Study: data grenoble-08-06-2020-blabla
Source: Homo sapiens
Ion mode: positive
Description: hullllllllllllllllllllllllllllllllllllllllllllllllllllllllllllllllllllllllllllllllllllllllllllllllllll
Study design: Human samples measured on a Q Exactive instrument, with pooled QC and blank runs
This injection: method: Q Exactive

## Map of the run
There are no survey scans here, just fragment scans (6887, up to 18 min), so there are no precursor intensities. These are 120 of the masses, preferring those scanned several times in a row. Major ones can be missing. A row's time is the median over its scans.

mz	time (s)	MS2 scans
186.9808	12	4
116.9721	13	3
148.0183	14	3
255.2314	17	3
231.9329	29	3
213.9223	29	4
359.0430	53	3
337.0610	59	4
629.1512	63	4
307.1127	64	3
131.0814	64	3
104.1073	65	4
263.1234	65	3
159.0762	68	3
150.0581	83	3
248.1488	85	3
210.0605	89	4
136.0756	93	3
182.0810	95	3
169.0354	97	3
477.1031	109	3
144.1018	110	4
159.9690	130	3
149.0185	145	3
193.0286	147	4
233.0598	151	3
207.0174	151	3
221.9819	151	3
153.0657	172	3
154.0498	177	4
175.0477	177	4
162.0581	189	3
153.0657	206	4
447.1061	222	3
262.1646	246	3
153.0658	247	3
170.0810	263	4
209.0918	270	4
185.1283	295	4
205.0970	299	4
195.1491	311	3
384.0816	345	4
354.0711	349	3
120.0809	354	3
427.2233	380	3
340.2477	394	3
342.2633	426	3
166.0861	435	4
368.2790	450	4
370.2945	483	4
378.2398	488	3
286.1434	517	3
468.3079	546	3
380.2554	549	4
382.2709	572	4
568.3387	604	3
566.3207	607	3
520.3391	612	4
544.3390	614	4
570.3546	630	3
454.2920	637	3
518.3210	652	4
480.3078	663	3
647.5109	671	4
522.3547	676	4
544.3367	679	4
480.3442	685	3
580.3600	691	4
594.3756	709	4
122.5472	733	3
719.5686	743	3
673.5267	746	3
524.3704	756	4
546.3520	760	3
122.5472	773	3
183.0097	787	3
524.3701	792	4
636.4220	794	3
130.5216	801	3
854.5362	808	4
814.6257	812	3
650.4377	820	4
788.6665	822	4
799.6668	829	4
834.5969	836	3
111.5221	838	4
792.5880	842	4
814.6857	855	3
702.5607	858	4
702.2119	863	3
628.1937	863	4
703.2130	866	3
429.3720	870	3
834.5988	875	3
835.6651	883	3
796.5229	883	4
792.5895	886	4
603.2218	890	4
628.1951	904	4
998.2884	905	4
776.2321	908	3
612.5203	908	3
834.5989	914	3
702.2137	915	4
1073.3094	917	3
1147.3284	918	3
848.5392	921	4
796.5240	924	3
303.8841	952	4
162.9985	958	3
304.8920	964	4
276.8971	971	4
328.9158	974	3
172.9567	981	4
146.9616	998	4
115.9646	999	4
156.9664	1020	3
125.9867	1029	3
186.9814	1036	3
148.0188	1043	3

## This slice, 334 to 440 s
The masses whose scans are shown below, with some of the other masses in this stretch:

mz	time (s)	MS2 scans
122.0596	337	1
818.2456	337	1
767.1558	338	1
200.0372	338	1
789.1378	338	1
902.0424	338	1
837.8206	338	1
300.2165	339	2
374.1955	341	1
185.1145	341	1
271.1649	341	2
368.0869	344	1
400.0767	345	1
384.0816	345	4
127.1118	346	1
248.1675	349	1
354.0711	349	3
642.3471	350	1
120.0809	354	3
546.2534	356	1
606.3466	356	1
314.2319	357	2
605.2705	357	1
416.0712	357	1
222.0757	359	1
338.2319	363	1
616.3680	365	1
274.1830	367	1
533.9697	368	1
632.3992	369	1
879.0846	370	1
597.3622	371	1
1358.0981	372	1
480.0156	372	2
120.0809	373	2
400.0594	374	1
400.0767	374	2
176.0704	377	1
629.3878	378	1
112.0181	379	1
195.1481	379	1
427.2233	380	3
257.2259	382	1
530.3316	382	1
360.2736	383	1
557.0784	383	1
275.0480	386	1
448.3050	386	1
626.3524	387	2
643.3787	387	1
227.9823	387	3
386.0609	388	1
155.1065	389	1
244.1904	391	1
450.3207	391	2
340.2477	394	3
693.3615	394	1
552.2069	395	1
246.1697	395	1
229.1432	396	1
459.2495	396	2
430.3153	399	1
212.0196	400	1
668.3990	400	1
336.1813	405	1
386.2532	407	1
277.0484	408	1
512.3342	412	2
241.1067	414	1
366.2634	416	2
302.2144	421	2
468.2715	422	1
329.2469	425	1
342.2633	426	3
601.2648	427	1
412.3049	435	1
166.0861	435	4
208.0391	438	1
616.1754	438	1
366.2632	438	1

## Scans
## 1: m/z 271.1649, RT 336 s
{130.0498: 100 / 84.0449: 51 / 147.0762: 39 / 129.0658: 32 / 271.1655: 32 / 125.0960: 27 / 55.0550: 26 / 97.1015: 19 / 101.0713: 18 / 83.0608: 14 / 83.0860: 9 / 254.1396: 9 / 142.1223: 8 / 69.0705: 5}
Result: Likely formula C13H22N2O4 ([M+H]+, ion C13H23N2O4+). Class: Carboxylic acids and derivatives.
Peak assignments: 271.1655 precursor; 254.1396 C13H20NO4+ (NH3 lost); 147.0762 C5H11N2O3+ (C8H12O lost); 142.1223 C8H16NO+ (C5H7NO3 lost); 130.0498 C5H8NO3+ (C8H15NO lost); 129.0658 C5H9N2O2+ (C8H14O2 lost); 125.0960 C8H13O+ (C5H10N2O3 lost); 101.0713 C4H9N2O+ (C9H14O3 lost); 97.1015 C7H13+ (C6H10N2O4 lost); 84.0449 C4H6NO+ (C9H17NO3 lost); 83.0860 C6H11+ (C7H12N2O4 lost); 83.0608 C4H7N2+ (C9H16O4 lost); 69.0705 C5H9+; 55.0550 C4H7+

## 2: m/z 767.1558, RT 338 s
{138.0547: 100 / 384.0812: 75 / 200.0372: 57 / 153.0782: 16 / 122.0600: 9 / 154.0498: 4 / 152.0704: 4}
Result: Composition C32H31F4N6O8S2+; not identified further. Another ion of the same compound would help confirm this.
Peak assignments: 138.0547 C7H8NO2+; 122.0600 C7H8NO+

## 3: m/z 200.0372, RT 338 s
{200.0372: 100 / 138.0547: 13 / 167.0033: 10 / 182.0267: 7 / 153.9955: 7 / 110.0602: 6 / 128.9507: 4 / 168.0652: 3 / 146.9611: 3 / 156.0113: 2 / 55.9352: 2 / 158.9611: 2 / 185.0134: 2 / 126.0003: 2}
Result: Composition C8H10NO3S+; not identified further.
Peak assignments: 200.0372 precursor; 182.0267 C8H8NO2S+ (H2O lost); 168.0652 C8H10NO3+ (S lost); 167.0033 C7H5NO2S+•; 156.0113 C6H6NO2S+ (C2H4O lost); 153.9955 C6H4NO2S+ (C2H6O lost); 138.0547 C7H8NO2+ (CH2OS lost); 126.0003 C5H4NOS+ (C3H6O2 lost); 110.0602 C6H8NO+ (C2H2O2S lost)

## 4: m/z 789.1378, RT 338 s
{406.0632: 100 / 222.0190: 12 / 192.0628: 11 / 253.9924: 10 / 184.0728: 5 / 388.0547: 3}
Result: Composition C32H30F4N6NaO8S2+; not identified further. Class: Benzimidazoles.

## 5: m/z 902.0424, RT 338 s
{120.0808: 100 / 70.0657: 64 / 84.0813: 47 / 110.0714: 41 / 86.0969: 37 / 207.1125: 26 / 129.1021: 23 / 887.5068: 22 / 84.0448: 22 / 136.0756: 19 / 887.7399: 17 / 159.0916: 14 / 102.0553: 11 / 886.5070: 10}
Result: Unknown.

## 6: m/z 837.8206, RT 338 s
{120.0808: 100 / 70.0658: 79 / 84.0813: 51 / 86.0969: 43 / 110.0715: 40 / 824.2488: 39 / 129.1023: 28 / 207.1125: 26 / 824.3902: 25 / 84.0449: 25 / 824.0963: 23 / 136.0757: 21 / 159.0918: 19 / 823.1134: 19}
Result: No confident match or formula.

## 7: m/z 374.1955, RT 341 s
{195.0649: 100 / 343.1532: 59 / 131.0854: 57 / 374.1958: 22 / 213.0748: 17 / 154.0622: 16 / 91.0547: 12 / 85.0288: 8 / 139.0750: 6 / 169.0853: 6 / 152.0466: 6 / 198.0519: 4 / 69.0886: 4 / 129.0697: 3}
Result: Composition C21H28NO5+; not identified further. Class: Benzene and substituted derivatives.
Peak assignments: 374.1958 precursor; 195.0649 C10H11O4+ (C11H17NO lost); 169.0853 C9H13O3+; 154.0622 C8H10O3+•; 139.0750 C8H11O2+; 131.0854 C10H11+; 91.0547 C7H7+; 85.0288 C4H5O2+

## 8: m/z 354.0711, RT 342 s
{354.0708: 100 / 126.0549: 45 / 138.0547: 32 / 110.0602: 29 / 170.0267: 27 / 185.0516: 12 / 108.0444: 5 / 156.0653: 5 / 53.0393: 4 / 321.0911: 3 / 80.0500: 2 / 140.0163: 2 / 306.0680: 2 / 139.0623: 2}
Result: Tentative: 4'-O-Demethyl pantoprazole sulfide (C15H13F2N3O3S, [M+H]+), c12ccc(OC(F)F)cc1[nH]c(SCc1[nH]ccc(=O)c1OC)n2, or a close isomer.
Peak assignments: 354.0708 precursor; 170.0267 C7H8NO2S+ (C8H6F2N2O lost); 138.0547 C7H8NO2+; 126.0549 C6H8NO2+; 110.0602 C6H8NO+; 108.0444 C6H6NO+; 53.0393 C4H5+

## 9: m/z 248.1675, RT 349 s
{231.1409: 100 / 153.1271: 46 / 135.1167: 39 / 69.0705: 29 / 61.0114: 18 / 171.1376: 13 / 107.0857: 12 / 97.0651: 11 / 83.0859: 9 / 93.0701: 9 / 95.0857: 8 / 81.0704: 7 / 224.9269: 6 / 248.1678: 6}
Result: Composition C12H26NO2S+; not identified further.
Peak assignments: 248.1678 precursor; 231.1409 C12H23O2S+ (NH3 lost); 171.1376 C10H19O2+ (C2H7NS lost); 153.1271 C10H17O+; 135.1167 C10H15+; 107.0857 C8H11+; 97.0651 C6H9O+; 95.0857 C7H11+; 93.0701 C7H9+; 83.0859 C6H11+ (C6H15NO2S lost); 81.0704 C6H9+; 69.0705 C5H9+ (C7H17NO2S lost); 61.0114 C2H5S+ (C10H21NO2 lost)

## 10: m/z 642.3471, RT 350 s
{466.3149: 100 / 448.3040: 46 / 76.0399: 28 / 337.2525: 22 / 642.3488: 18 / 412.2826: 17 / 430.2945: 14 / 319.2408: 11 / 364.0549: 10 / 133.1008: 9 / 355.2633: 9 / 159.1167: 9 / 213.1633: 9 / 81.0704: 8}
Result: Likely formula C32H51NO12 ([M+H]+, ion C32H52NO12+). Class: Steroids and steroid derivatives.
Peak assignments: 642.3488 precursor; 412.2826 C23H40O6+•; 355.2633 C24H35O2+; 337.2525 C24H33O+; 213.1633 C16H21+; 159.1167 C12H15+; 133.1008 C10H13+; 81.0704 C6H9+; 76.0399 C2H6NO2+
Structure candidates for C32H51NO12 [M+H]+, most likely first: CC(CCC(=O)NCC(=O)O)C1CCC2C3C(O)CC4CC(OC5OC(C(=O)O)C(O)C(O)C5O)CCC4(C)C3CC(O)C12C: 7%; CC(CCC(=O)NCC(=O)O)C1CCC2C3CCC4CC(OC5OC(C(=O)O)C(O)C(O)C5O)CC(O)C4(C)C3CC(O)C12C: 6%; CC(CCC(=O)NCC(=O)O)C1CCC2C3C(OC4OC(C(=O)O)C(O)C(O)C4O)C(O)C4CC(O)CCC4(C)C3CCC12C (in silico): 4%; CC(CCC(=O)NCC(=O)O)C1CCC2C3C(O)C(OC4OC(C(=O)O)C(O)C(O)C4O)C4CC(O)CCC4(C)C3CCC12C (in silico): 4%; not listed: 79%

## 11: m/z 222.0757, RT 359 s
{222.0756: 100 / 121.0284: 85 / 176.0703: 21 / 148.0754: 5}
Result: Likely formula C11H11NO4 ([M+H]+, ion C11H12NO4+). Class: Carboxylic acids and derivatives.
Peak assignments: 222.0756 precursor; 176.0703 C10H10NO2+ (CH2O2 lost); 148.0754 C9H10NO+ (C2H2O3 lost); 121.0284 C7H5O2+ (C4H7NO2 lost)
Structure candidates for C11H11NO4 [M+H]+, most likely first: Vulnibactin 2, CC1OC(c2ccccc2O)=NC1C(=O)O: 39%; CC1(C(=O)O)COC(c2ccccc2O)=N1: 23%; not listed: 38%

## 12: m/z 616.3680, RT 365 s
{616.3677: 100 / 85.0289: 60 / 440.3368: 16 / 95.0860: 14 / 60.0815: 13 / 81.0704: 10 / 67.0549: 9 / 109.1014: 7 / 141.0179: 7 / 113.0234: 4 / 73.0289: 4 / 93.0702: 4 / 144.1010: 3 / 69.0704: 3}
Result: Likely formula C31H53NO11 ([M+H]+, ion C31H54NO11+). Class: Fatty Acyls.
Peak assignments: 616.3677 precursor; 440.3368 C25H46NO5+ (C6H8O6 lost); 141.0179 C6H5O4+; 113.0234 C5H5O3+; 109.1014 C8H13+; 95.0860 C7H11+; 93.0702 C7H9+; 85.0289 C4H5O2+; 81.0704 C6H9+; 73.0289 C3H5O2+; 69.0704 C5H9+; 67.0549 C5H7+; 60.0815 C3H10N+

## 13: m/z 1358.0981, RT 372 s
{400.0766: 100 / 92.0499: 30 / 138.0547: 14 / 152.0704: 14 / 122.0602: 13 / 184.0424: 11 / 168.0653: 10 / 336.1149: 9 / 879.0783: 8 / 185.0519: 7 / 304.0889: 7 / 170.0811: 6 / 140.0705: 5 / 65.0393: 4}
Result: No annotation.

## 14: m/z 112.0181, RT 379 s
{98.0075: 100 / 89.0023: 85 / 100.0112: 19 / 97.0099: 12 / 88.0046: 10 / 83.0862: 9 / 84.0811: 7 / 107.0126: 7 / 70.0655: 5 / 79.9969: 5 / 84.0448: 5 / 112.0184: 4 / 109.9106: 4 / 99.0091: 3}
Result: No annotation.

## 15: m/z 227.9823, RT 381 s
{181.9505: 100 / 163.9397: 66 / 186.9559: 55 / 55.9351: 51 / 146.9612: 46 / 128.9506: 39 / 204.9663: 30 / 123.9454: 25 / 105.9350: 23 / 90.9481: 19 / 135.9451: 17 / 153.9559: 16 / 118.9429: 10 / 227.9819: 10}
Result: Likely inorganic or metal-containing ion.

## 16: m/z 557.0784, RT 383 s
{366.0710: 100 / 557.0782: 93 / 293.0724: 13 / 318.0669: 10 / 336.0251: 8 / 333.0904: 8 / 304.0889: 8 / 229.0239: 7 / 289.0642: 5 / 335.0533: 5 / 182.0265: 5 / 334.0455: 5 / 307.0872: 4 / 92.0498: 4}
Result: Ranked ion formulas (unconfirmed): C24H21N4O8S2+, score 0.09.

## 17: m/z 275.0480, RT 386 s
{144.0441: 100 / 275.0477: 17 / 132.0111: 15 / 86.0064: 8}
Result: Likely formula C13H10N2O3S ([M+H]+, ion C13H11N2O3S+).
Peak assignments: 275.0477 precursor; 144.0441 C9H6NO+ (C4H5NO2S lost); 132.0111 C4H6NO2S+ (C9H5NO lost); 86.0064 C3H4NS+ (C10H7NO3 lost)
Structure candidates for C13H10N2O3S [M+H]+, most likely first: Indolokine A4, O=C(C1=NC(C(=O)O)CS1)c1c[nH]c2ccccc12: 49%; not listed: 51%

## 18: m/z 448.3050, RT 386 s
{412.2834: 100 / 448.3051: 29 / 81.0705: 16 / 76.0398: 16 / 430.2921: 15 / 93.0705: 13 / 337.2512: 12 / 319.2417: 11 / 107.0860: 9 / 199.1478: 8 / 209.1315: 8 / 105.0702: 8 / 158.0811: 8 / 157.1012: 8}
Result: glycocholic acid, C26H43NO6, [M+H-H2O]+, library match (level 2). SMILES C1CC2(C)C(CC1O)CC(O)C1C2CC(O)C2(C)C(C(C)CCC(=O)NCC(=O)O)CCC12 No standard was run, so an isomer is possible. (Lipids and lipid-like molecules / Steroids and steroid derivatives).
Peak assignments: 448.3051 precursor; 319.2417 C24H31+; 199.1478 C15H19+; 158.0811 C7H12NO3+; 157.1012 C12H13+; 107.0860 C8H11+; 105.0702 C8H9+; 93.0705 C7H9+; 81.0705 C6H9+; 76.0398 C2H6NO2+

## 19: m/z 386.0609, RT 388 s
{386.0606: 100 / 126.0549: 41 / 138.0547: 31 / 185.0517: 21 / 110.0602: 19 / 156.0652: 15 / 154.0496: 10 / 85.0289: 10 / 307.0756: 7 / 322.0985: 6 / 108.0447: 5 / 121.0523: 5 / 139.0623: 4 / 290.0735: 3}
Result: Likely formula C15H13F2N3O5S ([M+H]+, ion C15H14F2N3O5S+). Class: Benzimidazoles.
Peak assignments: 386.0606 precursor; 290.0735 C14H10F2N3O2+ (CH4O3S lost); 138.0547 C7H8NO2+; 126.0549 C6H8NO2+; 121.0523 C7H7NO+•; 110.0602 C6H8NO+; 108.0447 C6H6NO+; 85.0289 C4H5O2+
Structure candidates for C15H13F2N3O5S [M+H]+, most likely first: COc1c(CS(=O)(=O)c2nc3ccc(OC(F)F)cc3[nH]2)[nH]ccc1=O (in silico): 18%; not listed: 82%

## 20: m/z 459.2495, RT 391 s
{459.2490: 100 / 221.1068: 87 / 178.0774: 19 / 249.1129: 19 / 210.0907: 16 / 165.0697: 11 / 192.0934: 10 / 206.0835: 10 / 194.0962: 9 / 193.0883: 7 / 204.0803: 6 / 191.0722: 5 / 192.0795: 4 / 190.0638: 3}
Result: Composition C26H31N6O2+; not identified further.
Peak assignments: 459.2490 precursor; 221.1068 C15H13N2+; 210.0907 C12H10N4+•; 206.0835 C14H10N2+•; 204.0803 C15H10N+; 194.0962 C14H12N+; 192.0934 C15H12+•; 178.0774 C14H10+•; 165.0697 C13H9+

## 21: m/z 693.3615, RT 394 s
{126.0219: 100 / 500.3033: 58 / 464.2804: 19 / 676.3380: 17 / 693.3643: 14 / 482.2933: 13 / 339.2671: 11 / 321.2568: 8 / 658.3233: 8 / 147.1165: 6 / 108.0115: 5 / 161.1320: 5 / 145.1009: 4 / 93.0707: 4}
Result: Likely formula C32H53NO12S ([M+NH4]+, ion C32H57N2O12S+). Class: Steroids and steroid derivatives.
Peak assignments: 693.3643 precursor; 676.3380 C32H54NO12S+ (NH3 lost); 482.2933 C26H44NO5S+; 464.2804 C29H38NO4+; 321.2568 C16H37N2O2S+; 161.1320 C12H17+; 147.1165 C11H15+; 145.1009 C11H13+; 126.0219 C2H8NO3S+; 108.0115 C2H6NO2S+; 93.0707 C7H9+
Structure candidates for C32H53NO12S [M+NH4]+, most likely first: CC(CCC(=O)NCCS(=O)(=O)O)C1CCC2C3CC(O)C4CC(OC5OC(C(=O)O)C(O)C(O)C5O)CCC4(C)C3CCC12C: 16%; CC(CCC(=O)NCCS(=O)(=O)O)C1CCC2C3C(O)CC4CC(OC5OC(C(=O)O)C(O)C(O)C5O)CCC4(C)C3CCC12C (in silico): 9%; CC(CCC(=O)NCCS(=O)(=O)O)C1CCC2C3CCC4CC(OC5OC(C(=O)O)C(O)C(O)C5O)CCC4(C)C3CC(O)C12C: 5%; not listed: 70%

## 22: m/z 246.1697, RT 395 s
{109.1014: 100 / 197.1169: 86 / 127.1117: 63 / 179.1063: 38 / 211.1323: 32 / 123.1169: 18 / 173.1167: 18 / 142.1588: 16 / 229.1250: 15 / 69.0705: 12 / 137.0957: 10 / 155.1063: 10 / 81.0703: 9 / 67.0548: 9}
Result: Likely formula C12H20O4 ([M+NH4]+, ion C12H24NO4+). Class: Keto acids and derivatives.
Peak assignments: 197.1169 C11H17O3+; 179.1063 C11H15O2+; 173.1167 C9H17O3+ (C3H7NO lost); 155.1063 C9H15O2+ (C3H9NO2 lost); 137.0957 C9H13O+; 127.1117 C8H15O+ (C4H9NO3 lost); 123.1169 C9H15+ (C3H9NO4 lost); 109.1014 C8H13+ (C4H11NO4 lost); 81.0703 C6H9+ (C6H15NO4 lost); 69.0705 C5H9+ (C7H15NO4 lost); 67.0548 C5H7+ (C7H17NO4 lost)

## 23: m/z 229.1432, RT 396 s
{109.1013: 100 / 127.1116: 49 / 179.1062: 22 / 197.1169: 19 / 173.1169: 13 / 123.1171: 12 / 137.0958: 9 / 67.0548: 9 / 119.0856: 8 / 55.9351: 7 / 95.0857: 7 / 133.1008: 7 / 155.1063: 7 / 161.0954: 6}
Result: Appears at about the same time as scan 22, and the two masses fit one molecule, C12H20O4, as [M+NH4]+ there and [M+H]+ here. The ion is then C12H21O4+.
Peak assignments: 197.1169 C11H17O3+ (CH4O lost); 179.1062 C11H15O2+; 173.1169 C9H17O3+ (C3H4O lost); 155.1063 C9H15O2+ (C3H6O2 lost); 137.0958 C9H13O+ (C3H8O3 lost); 133.1008 C10H13+; 127.1116 C8H15O+ (C4H6O3 lost); 123.1171 C9H15+ (C3H6O4 lost); 119.0856 C9H11+; 109.1013 C8H13+ (C4H8O4 lost); 95.0857 C7H11+ (C5H10O4 lost); 67.0548 C5H7+ (C7H14O4 lost)

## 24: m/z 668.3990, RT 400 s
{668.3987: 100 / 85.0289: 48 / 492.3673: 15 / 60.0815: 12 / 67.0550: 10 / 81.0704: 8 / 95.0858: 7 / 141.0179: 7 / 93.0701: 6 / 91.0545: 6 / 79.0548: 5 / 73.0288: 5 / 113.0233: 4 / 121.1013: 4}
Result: Losses from the precursor: C6H8O6 to 492.3673. Ranked ion formulas (unconfirmed): C35H58NO11+, score 0.67. Under C35H58NO11+: assigned product ions: 141.0179 C6H5O4+, 121.1013 C9H13+, 113.0233 C5H5O3+, 95.0858 C7H11+, 93.0701 C7H9+, 91.0545 C7H7+, 85.0289 C4H5O2+, 81.0704 C6H9+, 79.0548 C6H7+, 73.0288 C3H5O2+, 67.0550 C5H7+.

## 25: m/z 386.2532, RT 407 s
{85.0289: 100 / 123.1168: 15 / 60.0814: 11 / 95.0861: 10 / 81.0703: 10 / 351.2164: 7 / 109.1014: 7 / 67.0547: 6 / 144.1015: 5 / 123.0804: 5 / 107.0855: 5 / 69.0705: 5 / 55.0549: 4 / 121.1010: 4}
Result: Level 3: CAR 13:2;O2 | C20H35NO6 | [M+H]+. Only the carbons, unsaturation and extra oxygens of the chain are known.
Peak assignments: 351.2164 C20H31O5+ (H2O + NH3 lost); 144.1015 C7H14NO2+; 123.1168 C9H15+; 123.0804 C8H11O+; 109.1014 C8H13+; 107.0855 C8H11+; 95.0861 C7H11+; 85.0289 C4H5O2+; 81.0703 C6H9+; 69.0705 C5H9+; 67.0547 C5H7+; 60.0814 C3H10N+; 55.0549 C4H7+

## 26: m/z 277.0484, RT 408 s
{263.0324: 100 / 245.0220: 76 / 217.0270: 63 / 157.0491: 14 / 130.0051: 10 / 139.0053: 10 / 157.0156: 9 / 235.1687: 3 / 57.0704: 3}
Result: Losses from the precursor: CH4O to 245.0220, C2H4O2 to 217.0270.

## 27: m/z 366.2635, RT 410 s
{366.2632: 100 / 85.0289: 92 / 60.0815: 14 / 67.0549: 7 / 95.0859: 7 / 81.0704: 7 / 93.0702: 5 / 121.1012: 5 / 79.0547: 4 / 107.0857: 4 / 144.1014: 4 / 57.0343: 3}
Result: Composition C21H36NO4+; not identified further. Class: Fatty Acyls.
Peak assignments: 366.2632 precursor; 144.1014 C7H14NO2+; 121.1012 C9H13+; 107.0857 C8H11+; 95.0859 C7H11+; 93.0702 C7H9+; 85.0289 C4H5O2+; 81.0704 C6H9+; 79.0547 C6H7+; 67.0549 C5H7+; 60.0815 C3H10N+

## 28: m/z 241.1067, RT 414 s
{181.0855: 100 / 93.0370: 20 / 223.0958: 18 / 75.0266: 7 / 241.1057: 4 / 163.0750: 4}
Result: Likely formula C12H16O5 ([M+H]+, ion C12H17O5+).
Peak assignments: 241.1057 precursor; 181.0855 C10H13O3+ (C2H4O2 lost)

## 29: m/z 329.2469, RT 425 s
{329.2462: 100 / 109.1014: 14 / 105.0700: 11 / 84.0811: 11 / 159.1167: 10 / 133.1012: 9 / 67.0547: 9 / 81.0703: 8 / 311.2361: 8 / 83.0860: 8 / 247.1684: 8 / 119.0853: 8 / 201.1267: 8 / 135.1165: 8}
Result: Unassigned.

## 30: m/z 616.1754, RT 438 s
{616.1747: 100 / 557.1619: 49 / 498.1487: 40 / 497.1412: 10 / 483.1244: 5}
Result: Ranked ion formulas (unconfirmed): C40H26NO6+, score 0.11.

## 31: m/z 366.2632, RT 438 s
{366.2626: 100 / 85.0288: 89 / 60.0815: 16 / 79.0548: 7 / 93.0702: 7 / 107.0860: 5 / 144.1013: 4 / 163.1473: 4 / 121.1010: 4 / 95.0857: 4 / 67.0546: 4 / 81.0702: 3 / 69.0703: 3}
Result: Composition C21H36NO4+; not identified further. Class: Fatty Acyls.
Peak assignments: 366.2626 precursor; 144.1013 C7H14NO2+; 121.1010 C9H13+; 107.0860 C8H11+; 95.0857 C7H11+; 93.0702 C7H9+; 85.0288 C4H5O2+; 79.0548 C6H7+; 60.0815 C3H10N+

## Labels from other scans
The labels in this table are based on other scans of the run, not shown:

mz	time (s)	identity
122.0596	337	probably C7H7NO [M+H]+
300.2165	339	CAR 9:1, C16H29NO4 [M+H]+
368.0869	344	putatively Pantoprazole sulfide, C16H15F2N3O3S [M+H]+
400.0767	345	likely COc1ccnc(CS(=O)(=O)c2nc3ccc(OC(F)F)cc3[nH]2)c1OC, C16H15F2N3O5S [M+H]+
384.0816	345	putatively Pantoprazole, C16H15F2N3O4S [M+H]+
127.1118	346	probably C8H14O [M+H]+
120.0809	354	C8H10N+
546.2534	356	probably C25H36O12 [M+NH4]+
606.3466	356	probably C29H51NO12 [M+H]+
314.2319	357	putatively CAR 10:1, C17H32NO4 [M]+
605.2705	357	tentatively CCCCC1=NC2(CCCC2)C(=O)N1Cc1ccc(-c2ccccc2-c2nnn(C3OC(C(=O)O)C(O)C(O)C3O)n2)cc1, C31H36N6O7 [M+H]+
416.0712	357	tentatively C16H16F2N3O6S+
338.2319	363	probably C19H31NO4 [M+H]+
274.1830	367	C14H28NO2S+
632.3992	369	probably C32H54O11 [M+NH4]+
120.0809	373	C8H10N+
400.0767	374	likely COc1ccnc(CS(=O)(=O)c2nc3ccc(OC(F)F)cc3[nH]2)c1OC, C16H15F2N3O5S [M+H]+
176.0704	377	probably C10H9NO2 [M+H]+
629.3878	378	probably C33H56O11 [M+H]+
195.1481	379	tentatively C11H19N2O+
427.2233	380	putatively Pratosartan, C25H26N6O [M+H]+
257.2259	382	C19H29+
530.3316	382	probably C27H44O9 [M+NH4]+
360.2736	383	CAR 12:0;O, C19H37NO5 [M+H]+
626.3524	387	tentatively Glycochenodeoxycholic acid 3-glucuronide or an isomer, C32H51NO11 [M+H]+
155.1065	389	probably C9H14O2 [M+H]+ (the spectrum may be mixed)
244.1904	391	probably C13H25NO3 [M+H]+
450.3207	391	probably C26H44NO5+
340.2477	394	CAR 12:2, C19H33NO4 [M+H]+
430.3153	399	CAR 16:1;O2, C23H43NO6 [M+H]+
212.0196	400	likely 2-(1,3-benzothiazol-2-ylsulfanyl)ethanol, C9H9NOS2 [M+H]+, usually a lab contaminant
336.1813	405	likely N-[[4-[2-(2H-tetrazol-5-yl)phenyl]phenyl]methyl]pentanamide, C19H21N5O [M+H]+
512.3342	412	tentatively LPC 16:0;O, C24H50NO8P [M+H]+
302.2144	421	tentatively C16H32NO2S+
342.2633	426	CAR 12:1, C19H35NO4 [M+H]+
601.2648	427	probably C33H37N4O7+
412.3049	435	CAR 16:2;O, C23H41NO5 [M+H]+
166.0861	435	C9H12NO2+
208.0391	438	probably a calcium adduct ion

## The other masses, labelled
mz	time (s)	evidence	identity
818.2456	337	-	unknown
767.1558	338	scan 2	probably C32H31F4N6O8S2+
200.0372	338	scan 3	C8H10NO3S+
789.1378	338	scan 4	C32H30F4N6NaO8S2+
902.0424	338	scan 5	unknown
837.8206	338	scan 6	unknown
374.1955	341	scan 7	C21H28NO5+
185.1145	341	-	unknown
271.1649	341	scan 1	probably C13H22N2O4 [M+H]+
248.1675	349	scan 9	C12H26NO2S+
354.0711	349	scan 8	tentatively 4'-O-Demethyl pantoprazole sulfide or an isomer, C15H13F2N3O3S [M+H]+
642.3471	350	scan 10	probably C32H51NO12 [M+H]+
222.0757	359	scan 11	probably C11H11NO4 [M+H]+
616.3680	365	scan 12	probably C31H53NO11 [M+H]+
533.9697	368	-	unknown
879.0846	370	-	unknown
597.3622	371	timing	probably [M+H-H2O]+ of the molecule that gives 632.3992 (C32H54O11)
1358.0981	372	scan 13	unknown
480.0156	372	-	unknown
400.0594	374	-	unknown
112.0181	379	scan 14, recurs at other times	unknown (perhaps background, or a peak's tail)
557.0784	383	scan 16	unknown
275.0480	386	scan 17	probably C13H10N2O3S [M+H]+
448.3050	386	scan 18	putatively glycocholic acid, C26H43NO6 [M+H-H2O]+
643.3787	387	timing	probably [M+NH4]+ of the molecule that gives 626.3524 (tentatively Glycochenodeoxycholic acid 3-glucuronide or an isomer)
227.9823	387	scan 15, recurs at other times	probably an inorganic or metal-containing ion (perhaps background, or a peak's tail)
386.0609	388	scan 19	probably C15H13F2N3O5S [M+H]+
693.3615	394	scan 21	probably C32H53NO12S [M+NH4]+
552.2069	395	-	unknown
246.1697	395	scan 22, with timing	probably [M+NH4]+ of the molecule that gives 229.1432 (C12H20O4)
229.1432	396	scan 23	probably C12H20O4 [M+H]+
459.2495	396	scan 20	C26H31N6O2+
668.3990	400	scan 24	unknown
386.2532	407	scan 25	CAR 13:2;O2, C20H35NO6 [M+H]+
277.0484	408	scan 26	unknown
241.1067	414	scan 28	probably C12H16O5 [M+H]+
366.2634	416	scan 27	C21H36NO4+
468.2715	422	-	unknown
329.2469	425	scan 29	unknown
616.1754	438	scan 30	unknown
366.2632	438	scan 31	C21H36NO4+

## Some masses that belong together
- At 369 s, 2 masses probably come from one molecule, C32H54O11: 632.3992 [M+NH4]+ and 597.3622 [M+H-H2O]+.
- At 387 s, 2 masses probably come from one molecule, tentatively Glycochenodeoxycholic acid 3-glucuronide or an isomer (C32H51NO11): 626.3524 [M+H]+ and 643.3787 [M+NH4]+.
- At 396 s, 2 masses probably come from one molecule, C12H20O4: 229.1432 [M+H]+ and 246.1697 [M+NH4]+.